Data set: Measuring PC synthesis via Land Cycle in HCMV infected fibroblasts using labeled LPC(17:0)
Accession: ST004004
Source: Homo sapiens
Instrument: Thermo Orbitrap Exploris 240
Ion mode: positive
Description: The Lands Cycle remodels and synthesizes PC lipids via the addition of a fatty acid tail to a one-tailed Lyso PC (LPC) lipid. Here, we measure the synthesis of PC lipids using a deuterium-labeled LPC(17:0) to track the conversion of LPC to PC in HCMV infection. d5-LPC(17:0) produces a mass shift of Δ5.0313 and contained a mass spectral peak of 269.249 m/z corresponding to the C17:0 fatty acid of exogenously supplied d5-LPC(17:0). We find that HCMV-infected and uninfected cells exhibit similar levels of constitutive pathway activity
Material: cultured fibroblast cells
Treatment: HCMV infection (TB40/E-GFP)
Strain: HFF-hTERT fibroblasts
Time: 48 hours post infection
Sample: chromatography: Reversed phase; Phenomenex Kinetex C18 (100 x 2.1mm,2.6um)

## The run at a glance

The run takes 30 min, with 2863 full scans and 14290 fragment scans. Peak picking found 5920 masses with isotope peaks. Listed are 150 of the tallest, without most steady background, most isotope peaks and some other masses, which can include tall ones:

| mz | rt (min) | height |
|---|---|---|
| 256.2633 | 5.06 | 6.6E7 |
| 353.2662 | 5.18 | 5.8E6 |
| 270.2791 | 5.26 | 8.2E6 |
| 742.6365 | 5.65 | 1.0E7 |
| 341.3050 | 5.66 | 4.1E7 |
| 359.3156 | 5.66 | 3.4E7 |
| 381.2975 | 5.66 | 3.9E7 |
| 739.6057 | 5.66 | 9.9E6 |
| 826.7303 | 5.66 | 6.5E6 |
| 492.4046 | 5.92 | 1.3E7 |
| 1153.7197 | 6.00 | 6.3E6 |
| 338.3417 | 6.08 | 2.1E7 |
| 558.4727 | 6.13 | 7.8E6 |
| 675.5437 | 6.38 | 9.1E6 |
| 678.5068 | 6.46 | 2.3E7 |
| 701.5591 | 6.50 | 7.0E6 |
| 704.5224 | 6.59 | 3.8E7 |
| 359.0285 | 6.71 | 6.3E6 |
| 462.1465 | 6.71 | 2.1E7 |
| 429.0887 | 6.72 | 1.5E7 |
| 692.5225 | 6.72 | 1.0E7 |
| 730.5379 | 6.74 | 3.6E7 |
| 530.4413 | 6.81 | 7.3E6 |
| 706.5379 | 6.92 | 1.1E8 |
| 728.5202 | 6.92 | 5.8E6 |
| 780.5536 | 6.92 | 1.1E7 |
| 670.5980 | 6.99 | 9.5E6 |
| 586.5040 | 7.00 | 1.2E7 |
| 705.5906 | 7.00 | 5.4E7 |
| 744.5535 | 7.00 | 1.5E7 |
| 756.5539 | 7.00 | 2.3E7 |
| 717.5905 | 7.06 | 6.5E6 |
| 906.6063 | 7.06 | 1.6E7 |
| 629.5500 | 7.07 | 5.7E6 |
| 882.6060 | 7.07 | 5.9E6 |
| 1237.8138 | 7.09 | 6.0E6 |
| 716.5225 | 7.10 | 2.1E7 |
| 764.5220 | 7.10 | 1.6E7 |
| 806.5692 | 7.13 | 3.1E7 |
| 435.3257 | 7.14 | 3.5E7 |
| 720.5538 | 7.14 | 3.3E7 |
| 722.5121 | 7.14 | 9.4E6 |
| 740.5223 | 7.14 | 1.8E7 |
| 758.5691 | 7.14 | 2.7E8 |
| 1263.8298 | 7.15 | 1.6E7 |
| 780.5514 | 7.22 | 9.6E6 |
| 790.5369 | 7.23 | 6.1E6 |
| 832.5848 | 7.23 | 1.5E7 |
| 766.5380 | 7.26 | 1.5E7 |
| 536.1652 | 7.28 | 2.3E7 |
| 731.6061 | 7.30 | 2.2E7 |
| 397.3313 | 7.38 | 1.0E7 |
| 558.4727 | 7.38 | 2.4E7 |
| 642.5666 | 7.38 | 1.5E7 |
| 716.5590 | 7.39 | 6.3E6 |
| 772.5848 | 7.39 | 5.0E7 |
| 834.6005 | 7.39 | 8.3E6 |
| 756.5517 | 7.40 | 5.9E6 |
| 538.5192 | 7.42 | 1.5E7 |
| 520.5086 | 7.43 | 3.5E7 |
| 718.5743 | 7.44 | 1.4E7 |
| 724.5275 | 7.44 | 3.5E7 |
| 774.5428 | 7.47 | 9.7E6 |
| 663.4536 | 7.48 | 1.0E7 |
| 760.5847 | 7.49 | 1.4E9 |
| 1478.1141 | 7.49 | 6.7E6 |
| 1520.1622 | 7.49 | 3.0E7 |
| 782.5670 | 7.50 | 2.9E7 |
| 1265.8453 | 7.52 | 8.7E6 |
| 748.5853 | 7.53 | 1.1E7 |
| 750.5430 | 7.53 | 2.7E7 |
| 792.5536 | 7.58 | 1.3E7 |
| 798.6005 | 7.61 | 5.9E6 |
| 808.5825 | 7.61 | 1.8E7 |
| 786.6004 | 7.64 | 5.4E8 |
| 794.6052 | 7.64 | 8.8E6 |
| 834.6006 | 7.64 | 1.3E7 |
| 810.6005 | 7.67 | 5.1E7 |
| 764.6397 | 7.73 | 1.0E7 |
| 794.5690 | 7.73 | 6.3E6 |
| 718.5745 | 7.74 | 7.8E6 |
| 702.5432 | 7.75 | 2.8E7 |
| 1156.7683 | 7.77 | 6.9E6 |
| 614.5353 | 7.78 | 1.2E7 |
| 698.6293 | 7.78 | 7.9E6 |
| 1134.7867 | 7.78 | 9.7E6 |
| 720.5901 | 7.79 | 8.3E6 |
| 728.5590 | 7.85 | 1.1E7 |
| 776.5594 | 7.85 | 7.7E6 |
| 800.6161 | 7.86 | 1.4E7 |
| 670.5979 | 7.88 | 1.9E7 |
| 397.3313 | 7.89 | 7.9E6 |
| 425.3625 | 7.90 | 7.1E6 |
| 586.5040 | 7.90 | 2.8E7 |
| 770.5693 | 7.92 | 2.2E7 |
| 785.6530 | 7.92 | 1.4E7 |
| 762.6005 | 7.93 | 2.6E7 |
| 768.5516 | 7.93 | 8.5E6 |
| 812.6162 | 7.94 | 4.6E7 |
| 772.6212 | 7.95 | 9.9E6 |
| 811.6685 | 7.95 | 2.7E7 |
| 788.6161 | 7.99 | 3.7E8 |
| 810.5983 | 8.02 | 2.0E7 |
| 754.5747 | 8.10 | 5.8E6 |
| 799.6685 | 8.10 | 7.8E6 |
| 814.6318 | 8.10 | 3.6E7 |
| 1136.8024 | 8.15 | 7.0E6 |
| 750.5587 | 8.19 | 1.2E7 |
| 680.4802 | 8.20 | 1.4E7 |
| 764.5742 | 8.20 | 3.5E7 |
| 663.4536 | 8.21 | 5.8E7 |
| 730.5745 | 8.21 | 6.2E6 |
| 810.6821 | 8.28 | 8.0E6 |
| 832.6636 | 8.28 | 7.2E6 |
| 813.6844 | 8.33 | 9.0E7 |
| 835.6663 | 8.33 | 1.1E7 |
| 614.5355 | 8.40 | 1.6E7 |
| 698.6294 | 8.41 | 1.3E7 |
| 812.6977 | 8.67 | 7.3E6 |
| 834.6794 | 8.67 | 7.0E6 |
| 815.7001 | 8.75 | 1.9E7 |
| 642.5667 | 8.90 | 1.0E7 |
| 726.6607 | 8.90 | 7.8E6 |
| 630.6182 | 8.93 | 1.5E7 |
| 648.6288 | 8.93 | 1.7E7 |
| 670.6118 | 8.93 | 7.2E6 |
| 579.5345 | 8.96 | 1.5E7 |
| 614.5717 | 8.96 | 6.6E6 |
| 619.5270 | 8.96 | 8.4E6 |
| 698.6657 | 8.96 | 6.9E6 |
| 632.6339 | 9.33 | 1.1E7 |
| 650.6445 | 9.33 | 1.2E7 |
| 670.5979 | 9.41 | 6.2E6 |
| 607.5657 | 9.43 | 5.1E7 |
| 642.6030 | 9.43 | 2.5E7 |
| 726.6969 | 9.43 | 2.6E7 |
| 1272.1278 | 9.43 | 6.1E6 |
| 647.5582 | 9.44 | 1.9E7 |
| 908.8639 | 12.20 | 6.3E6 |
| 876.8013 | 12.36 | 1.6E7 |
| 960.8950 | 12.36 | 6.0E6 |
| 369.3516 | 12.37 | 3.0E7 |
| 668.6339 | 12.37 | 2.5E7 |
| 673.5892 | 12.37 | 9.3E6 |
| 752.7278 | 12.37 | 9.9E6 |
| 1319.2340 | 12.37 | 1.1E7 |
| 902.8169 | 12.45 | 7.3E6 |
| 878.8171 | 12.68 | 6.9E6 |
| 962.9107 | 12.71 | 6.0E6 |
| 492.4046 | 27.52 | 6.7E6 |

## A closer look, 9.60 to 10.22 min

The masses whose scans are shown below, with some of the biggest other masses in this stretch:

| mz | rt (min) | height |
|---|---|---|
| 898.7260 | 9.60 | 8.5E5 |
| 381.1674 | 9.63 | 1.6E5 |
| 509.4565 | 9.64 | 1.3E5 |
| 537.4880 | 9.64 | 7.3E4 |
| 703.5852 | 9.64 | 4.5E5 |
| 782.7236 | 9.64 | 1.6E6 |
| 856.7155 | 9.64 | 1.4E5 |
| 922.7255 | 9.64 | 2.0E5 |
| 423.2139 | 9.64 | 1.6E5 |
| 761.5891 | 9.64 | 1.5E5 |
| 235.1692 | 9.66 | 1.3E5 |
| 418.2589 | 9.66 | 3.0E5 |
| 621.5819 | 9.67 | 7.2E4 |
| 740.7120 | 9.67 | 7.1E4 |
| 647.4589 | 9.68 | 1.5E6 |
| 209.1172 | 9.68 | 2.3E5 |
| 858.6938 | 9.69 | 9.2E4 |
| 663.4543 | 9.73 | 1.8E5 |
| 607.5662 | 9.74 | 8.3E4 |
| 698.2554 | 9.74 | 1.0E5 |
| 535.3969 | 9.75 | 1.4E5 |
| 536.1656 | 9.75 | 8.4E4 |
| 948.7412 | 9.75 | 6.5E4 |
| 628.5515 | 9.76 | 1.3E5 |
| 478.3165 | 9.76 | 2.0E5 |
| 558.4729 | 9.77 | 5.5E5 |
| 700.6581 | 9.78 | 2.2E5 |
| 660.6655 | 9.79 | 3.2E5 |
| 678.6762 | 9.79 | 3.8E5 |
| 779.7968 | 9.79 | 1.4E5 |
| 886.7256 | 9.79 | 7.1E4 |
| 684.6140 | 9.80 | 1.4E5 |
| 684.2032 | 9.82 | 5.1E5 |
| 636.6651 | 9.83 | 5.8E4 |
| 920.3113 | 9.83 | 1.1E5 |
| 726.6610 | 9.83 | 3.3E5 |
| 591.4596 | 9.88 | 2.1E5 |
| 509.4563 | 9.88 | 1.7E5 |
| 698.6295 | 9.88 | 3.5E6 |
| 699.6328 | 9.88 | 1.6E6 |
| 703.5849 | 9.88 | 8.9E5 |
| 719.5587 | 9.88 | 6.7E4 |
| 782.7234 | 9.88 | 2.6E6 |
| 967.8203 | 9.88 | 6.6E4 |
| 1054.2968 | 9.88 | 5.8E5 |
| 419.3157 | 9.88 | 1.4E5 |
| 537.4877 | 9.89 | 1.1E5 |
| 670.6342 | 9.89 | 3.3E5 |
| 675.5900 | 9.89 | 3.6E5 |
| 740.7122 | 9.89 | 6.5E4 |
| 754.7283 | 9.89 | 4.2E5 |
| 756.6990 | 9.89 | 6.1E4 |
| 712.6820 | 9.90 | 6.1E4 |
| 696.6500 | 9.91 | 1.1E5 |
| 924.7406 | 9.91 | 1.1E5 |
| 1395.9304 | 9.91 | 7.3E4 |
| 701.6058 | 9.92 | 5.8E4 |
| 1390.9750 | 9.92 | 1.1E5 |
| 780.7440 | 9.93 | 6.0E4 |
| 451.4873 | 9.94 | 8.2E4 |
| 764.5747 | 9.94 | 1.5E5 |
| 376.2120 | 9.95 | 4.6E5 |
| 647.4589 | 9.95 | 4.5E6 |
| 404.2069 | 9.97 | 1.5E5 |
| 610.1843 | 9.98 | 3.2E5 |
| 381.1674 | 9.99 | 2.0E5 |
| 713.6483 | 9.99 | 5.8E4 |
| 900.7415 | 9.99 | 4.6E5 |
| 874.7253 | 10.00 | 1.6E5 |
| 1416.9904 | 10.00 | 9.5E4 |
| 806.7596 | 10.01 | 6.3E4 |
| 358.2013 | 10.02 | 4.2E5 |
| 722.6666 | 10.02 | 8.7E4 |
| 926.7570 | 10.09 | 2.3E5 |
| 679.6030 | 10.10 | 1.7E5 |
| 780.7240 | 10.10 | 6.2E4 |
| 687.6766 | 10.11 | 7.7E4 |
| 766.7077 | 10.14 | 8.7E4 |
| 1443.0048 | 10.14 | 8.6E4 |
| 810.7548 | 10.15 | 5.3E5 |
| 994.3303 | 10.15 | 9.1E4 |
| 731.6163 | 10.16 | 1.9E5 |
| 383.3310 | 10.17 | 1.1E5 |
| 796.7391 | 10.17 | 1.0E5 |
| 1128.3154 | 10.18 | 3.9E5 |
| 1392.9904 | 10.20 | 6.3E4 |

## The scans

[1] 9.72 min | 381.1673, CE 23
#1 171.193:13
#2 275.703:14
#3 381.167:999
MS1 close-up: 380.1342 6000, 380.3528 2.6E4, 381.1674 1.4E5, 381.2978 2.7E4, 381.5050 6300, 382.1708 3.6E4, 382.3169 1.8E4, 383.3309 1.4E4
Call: Best ion formula, uncertain: C21H26NaO5+. This ion alone may not settle the call.

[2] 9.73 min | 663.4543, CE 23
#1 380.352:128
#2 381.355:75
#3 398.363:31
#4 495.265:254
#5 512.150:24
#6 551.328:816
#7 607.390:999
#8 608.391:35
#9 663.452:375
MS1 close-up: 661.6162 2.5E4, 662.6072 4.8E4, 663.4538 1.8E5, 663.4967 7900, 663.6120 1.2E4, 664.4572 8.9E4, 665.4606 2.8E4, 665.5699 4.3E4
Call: [M+H]+ of C42H63O4P, probably Tris(2,4-di-tert-butylphenyl)phosphate, CC(C)(C)c1ccc(OP(=O)(Oc2ccc(C(C)(C)C)cc2C(C)(C)C)Oc2ccc(C(C)(C)C)cc2C(C)(C)C)c(C(C)(C)C)c1.
Chance of each structure for C42H63O4P [M+H]+: Tris(2,4-di-tert-butylphenyl)phosphate, CC(C)(C)c1ccc(OP(=O)(Oc2ccc(C(C)(C)C)cc2C(C)(C)C)Oc2ccc(C(C)(C)C)cc2C(C)(C)C)c(C(C)(C)C)c1, p=0.78 | not listed, p=0.22
Peak assignments: m/z 495.265 C30H40O4P+ | m/z 551.328 C34H48O4P+ | m/z 607.390 C38H56O4P+ (loss of C4H8) | m/z 663.452 C42H64O4P+ precursor

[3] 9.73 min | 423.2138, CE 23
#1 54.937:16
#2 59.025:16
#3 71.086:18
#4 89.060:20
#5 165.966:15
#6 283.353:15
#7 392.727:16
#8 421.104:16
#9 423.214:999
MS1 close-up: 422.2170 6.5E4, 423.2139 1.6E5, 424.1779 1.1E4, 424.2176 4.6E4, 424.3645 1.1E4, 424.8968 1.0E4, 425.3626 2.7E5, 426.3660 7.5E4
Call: Best ion formula, uncertain: C24H32NaO5+. This ion alone may not settle the call.

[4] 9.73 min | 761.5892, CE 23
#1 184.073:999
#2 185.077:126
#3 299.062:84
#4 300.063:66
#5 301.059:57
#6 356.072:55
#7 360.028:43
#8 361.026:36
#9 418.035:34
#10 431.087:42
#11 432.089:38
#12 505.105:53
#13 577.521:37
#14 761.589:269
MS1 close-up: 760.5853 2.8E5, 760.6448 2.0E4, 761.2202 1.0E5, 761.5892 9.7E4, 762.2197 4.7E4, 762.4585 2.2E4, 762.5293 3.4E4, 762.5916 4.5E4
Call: [M+H]+ of PC 34:1, C42H82NO8P. The selected precursor is its M+1 isotope peak. The spectrum may be mixed.

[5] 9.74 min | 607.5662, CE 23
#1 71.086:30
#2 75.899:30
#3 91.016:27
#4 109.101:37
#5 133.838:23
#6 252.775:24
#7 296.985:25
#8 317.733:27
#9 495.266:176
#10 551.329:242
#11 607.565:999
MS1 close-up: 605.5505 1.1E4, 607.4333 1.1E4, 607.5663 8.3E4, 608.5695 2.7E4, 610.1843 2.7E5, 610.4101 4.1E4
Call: Ion formula C39H75O4+; adduct and structure open. A better scan would help confirm this.

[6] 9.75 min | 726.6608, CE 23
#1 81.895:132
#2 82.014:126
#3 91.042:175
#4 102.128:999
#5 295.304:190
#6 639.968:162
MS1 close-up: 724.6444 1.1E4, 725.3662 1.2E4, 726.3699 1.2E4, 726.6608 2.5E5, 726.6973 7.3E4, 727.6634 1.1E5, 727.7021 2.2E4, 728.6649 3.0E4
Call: Best ion formula, uncertain: C44H88NO6+.

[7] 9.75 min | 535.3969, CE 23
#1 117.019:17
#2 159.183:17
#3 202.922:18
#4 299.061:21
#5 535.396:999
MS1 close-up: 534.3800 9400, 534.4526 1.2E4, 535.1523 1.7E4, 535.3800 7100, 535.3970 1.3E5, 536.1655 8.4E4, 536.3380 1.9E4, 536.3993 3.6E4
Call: Best ion formula, uncertain: C30H56NaO6+. A better scan would help confirm this.

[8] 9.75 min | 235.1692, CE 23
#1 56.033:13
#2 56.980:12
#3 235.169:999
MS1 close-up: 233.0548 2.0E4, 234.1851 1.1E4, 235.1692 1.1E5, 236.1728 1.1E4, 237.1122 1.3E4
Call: Best ion formula, uncertain: C15H23O2+. A better scan would help confirm this.

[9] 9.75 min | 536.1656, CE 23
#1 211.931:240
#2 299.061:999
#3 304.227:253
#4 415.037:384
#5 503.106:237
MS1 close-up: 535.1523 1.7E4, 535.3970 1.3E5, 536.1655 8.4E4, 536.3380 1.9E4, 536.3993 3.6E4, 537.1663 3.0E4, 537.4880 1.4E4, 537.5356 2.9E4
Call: Reads as siloxane background ion. A better scan would help confirm this.

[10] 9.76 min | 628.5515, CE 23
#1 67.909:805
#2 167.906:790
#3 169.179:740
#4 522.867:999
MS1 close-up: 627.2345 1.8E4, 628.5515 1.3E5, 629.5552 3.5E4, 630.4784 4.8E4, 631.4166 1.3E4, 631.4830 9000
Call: Reads as inorganic or metal-containing ion.

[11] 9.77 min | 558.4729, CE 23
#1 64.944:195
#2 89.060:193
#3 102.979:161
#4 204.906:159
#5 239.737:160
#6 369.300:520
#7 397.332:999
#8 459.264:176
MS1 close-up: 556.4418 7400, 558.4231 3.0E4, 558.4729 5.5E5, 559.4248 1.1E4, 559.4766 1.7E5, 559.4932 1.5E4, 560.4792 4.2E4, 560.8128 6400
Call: Best ion formula, uncertain: C32H64NO6+.
Peak assignments: m/z 369.300 C22H41O4+ | m/z 397.332 C24H45O4+

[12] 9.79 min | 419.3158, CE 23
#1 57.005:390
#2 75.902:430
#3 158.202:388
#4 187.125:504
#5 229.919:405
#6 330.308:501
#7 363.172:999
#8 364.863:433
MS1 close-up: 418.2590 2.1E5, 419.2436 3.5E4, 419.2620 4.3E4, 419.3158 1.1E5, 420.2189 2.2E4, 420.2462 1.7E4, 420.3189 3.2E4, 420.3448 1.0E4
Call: Best ion formula, uncertain: C26H43O4+. A better scan would help confirm this. Some main peaks are unassigned, so the spectrum may be mixed.

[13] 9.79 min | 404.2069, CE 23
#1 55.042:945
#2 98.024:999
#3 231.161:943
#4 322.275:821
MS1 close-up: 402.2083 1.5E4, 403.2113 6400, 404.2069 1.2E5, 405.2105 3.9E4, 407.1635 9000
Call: Best ion formula, uncertain: C22H30NO6+.
Peak assignments: m/z 98.024 C4H4NO2+ | m/z 231.161 C15H21NO+•

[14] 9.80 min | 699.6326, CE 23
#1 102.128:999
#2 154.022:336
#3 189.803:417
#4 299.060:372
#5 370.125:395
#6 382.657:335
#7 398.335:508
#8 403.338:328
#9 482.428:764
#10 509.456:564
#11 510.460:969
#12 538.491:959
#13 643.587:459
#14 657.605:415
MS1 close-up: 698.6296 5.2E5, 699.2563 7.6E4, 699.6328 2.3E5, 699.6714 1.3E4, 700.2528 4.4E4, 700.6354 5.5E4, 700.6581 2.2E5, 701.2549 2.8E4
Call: Ion formula C42H84NO6+; adduct and structure open. The selected precursor is its M+1 isotope peak.

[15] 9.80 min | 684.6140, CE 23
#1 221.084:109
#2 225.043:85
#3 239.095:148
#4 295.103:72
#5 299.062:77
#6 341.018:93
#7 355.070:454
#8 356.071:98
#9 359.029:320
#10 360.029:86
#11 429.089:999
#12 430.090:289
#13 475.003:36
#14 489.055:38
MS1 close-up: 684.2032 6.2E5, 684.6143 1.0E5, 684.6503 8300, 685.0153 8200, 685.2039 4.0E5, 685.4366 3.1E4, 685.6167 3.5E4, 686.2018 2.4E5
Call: Reads as siloxane background ion. The spectrum may be mixed.

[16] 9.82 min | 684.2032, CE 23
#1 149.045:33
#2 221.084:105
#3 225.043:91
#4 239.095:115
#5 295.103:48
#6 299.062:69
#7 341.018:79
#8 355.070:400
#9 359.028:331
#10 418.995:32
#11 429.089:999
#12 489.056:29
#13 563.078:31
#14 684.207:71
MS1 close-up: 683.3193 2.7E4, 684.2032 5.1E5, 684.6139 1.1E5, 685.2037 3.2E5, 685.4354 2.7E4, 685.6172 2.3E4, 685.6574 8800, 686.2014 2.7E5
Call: Reads as siloxane background ion.

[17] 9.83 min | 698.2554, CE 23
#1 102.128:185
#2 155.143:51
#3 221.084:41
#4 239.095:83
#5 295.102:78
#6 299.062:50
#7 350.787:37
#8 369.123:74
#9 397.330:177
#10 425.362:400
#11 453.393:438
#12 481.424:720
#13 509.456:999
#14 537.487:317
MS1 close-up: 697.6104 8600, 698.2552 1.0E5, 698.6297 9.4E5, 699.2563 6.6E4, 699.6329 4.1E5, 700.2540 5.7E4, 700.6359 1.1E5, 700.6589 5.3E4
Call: Unassigned. The spectrum may be mixed.

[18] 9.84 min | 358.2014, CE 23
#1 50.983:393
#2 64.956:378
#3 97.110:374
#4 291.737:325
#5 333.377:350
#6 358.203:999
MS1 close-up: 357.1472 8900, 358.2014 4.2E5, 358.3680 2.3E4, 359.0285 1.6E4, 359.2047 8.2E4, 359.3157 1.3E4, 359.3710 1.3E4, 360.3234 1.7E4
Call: Ion formula C21H28NO4+; adduct and structure open. A better scan would help confirm this.

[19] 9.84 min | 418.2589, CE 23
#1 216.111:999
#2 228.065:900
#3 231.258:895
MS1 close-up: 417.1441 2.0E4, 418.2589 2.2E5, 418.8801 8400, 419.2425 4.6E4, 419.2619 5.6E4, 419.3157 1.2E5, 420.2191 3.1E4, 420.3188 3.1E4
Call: Best ion formula, uncertain: C24H36NO5+.

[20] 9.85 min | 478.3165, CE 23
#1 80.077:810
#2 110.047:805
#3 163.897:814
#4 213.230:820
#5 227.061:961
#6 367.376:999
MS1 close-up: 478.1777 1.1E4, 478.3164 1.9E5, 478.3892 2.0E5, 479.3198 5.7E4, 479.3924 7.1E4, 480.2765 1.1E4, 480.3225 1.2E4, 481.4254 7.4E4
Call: Best ion formula, uncertain: C27H44NO6+. A better scan would help confirm this. Some main peaks are unassigned, so the spectrum may be mixed. The spectrum may be mixed.

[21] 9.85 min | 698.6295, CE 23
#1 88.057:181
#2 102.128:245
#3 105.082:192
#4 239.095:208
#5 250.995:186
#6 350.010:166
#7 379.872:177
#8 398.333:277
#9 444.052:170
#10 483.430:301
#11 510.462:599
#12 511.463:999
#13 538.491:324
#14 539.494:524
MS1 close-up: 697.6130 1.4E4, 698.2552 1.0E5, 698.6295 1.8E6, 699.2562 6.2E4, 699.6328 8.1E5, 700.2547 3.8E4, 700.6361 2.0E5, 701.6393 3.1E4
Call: Ion formula C42H84NO6+; adduct and structure open. A better scan would help confirm this.

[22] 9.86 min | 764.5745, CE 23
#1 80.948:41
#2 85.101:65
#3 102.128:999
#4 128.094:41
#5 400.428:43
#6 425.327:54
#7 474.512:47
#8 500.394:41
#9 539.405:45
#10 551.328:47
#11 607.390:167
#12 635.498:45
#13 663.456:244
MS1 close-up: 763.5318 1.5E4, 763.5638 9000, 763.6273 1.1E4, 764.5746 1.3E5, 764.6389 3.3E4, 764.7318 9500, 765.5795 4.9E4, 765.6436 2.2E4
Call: Not annotated.

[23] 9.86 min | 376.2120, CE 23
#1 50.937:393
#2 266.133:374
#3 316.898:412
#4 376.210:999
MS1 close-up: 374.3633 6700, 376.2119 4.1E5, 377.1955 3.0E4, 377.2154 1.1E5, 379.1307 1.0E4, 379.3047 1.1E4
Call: Best ion formula, uncertain: C21H30NO5+. A better scan would help confirm this.

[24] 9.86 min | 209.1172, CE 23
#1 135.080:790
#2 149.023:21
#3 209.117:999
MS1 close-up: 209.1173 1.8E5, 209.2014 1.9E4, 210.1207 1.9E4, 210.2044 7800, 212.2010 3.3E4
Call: C12H17O3+; most likely C12H16O3 as [M+H]+. No structure assigned.
Peak assignments: m/z 135.080 C9H11O+ (loss of C3H6O2) | m/z 209.117 C12H17O3+ precursor

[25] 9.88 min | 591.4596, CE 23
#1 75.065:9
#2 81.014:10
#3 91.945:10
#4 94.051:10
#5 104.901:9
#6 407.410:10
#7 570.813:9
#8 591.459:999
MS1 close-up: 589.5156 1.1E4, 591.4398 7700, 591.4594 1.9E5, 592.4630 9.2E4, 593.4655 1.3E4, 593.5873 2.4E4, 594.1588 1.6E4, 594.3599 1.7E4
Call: Best ion formula, uncertain: C34H64NaO6+. A better scan would help confirm this.

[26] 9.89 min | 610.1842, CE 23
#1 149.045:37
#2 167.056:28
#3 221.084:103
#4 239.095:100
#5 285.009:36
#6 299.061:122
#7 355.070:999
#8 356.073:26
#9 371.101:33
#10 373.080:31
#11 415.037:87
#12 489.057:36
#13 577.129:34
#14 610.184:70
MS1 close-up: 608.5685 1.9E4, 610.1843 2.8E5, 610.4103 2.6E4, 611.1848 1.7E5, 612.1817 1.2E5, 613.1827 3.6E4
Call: Reads as siloxane background ion.

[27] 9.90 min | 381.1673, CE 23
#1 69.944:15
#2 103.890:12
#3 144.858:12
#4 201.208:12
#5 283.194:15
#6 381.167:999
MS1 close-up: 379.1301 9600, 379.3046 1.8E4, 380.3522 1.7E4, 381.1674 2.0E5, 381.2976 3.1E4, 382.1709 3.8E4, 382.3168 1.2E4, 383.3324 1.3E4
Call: Best ion formula, uncertain: C21H26NaO5+. This ion alone may not settle the call.

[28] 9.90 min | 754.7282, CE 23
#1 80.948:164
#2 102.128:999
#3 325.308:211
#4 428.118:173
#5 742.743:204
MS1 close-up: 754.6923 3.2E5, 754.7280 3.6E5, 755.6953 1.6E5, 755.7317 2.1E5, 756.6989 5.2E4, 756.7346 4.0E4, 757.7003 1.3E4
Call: C47H96NO5+; most likely C47H95NO5 as [M+H]+. No structure assigned. Likely class: Sphingolipids. A better scan would help confirm this.
Peak assignments: m/z 102.128 C6H16N+

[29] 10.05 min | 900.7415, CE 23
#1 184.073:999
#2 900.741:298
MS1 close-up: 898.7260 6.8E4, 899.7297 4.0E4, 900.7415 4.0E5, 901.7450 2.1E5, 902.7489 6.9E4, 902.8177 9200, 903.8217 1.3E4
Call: Ion formula C52H103NO8P+; adduct and structure open. A better scan would help confirm this.
Peak assignments: m/z 184.073 C5H15NO4P+ | m/z 900.741 C52H103NO8P+ precursor

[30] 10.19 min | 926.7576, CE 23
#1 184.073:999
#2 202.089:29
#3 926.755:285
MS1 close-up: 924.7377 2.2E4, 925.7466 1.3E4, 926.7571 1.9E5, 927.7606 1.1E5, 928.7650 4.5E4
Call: Probably PC 46:2, C54H104NO8P, as [M+H]+.
Peak assignments: m/z 184.073 C5H15NO4P+ | m/z 926.755 C54H105NO8P+ precursor

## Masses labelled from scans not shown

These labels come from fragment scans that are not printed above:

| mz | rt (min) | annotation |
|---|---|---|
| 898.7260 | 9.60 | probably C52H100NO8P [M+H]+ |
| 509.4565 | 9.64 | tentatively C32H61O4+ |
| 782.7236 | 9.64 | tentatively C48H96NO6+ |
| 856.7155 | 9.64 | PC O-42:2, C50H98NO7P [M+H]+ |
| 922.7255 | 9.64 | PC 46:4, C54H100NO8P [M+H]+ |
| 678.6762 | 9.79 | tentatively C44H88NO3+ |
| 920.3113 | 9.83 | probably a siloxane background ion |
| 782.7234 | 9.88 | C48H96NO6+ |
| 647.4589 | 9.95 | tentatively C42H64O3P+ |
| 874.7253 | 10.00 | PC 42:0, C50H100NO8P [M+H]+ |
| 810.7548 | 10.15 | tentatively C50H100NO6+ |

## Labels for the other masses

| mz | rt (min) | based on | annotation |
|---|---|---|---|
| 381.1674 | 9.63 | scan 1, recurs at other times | tentatively C21H26NaO5+ (perhaps background, or a peak's tail) |
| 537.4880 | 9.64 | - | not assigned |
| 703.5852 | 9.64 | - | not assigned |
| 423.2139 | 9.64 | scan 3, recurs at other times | tentatively C24H32NaO5+ (perhaps background, or a peak's tail) |
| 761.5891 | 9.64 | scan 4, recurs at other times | perhaps an isotope peak of C42H83NO8P+ (perhaps background, or a peak's tail) |
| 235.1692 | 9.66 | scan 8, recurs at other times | tentatively C15H23O2+ (perhaps background, or a peak's tail) |
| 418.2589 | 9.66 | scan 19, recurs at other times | tentatively C24H36NO5+ (perhaps background, or a peak's tail) |
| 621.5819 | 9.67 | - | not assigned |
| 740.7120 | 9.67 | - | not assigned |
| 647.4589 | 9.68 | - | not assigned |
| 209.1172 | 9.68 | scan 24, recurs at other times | probably C12H16O3 [M+H]+ (perhaps background, or a peak's tail) |
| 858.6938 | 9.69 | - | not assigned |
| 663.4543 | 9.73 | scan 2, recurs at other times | likely Tris(2,4-di-tert-butylphenyl)phosphate, C42H63O4P [M+H]+, usually a lab contaminant (perhaps background, or a peak's tail) |
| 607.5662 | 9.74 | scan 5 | probably C39H75O4+ |
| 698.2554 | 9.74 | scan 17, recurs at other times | not assigned (perhaps background, or a peak's tail) |
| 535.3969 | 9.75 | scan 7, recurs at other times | tentatively C30H56NaO6+ (perhaps background, or a peak's tail) |
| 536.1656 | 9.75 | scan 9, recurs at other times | probably a siloxane background ion (perhaps background, or a peak's tail) |
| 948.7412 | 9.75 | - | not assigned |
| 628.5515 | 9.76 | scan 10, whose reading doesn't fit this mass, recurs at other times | not assigned (perhaps background, or a peak's tail) |
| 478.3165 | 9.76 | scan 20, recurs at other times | tentatively C27H44NO6+ (the spectrum may be mixed) (perhaps background, or a peak's tail) |
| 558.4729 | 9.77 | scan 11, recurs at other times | tentatively C32H64NO6+ (perhaps background, or a peak's tail) |
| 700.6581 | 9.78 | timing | probably [M+Na]+ of the molecule that gives 678.6762 (tentatively C44H87NO3) |
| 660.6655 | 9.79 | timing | probably [M+H-H2O]+ of the molecule that gives 678.6762 (tentatively C44H87NO3) |
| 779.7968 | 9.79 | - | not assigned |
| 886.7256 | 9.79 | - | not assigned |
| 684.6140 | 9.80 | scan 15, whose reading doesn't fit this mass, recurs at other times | not assigned (perhaps background, or a peak's tail) |
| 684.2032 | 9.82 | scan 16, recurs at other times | probably a siloxane background ion (perhaps background, or a peak's tail) |
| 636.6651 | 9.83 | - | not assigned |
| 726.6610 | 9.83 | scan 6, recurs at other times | tentatively C44H88NO6+ (perhaps background, or a peak's tail) |
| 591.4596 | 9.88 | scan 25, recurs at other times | tentatively C34H64NaO6+ (perhaps background, or a peak's tail) |
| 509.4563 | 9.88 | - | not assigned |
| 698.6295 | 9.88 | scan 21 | probably C42H84NO6+, which with 703.5849 and 719.5587 fits [M+NH4]+ of C42H80O6 |
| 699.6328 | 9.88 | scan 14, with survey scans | probably an isotope peak of 698.6295 |
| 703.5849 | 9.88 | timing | probably [M+Na]+ of the molecule that gives 698.6295 (C42H80O6) |
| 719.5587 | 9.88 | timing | probably [M+K]+ of the molecule that gives 698.6295 (C42H80O6) |
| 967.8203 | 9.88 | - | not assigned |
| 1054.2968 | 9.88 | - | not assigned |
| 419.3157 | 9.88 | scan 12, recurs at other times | tentatively C26H43O4+ (the spectrum may be mixed) (perhaps background, or a peak's tail) |
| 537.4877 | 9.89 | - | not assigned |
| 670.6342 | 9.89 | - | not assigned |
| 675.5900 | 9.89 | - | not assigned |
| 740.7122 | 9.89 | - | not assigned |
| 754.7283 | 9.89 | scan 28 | probably C47H95NO5 [M+H]+ |
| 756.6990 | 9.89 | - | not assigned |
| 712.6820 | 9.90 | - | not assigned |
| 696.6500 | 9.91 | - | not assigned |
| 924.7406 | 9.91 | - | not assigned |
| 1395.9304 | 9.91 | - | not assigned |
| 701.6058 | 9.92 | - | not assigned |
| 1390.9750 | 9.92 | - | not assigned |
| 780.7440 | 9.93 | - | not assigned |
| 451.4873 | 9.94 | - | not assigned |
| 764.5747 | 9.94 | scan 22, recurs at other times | not assigned (perhaps background, or a peak's tail) |
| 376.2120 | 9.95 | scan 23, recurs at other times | tentatively C21H30NO5+ (perhaps background, or a peak's tail) |
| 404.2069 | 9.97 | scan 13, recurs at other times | tentatively C22H30NO6+ (perhaps background, or a peak's tail) |
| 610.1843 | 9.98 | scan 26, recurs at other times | probably a siloxane background ion (perhaps background, or a peak's tail) |
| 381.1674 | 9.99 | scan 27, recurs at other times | tentatively C21H26NaO5+ (perhaps background, or a peak's tail) |
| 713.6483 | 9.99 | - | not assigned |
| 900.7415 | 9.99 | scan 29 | probably C52H103NO8P+ |
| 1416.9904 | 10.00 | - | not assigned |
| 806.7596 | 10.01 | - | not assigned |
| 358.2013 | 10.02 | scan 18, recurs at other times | probably C21H28NO4+ (perhaps background, or a peak's tail) |
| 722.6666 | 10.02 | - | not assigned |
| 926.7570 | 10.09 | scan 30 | likely PC 46:2, C54H104NO8P [M+H]+ |
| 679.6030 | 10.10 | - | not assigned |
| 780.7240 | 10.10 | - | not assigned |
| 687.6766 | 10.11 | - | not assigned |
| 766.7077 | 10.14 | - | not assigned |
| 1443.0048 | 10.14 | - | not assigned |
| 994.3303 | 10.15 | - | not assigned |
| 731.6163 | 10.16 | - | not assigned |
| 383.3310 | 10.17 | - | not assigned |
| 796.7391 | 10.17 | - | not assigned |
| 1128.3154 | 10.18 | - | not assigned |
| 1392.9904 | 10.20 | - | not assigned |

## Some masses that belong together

- At 9.79 min, 3 masses probably come from one molecule, C44H87NO3: 678.6762 [M+H]+, 700.6581 [M+Na]+ and 660.6655 [M+H-H2O]+.
- At 9.88 min, 3 masses probably come from one molecule, C42H80O6: 698.6295 [M+NH4]+, 703.5849 [M+Na]+ and 719.5587 [M+K]+.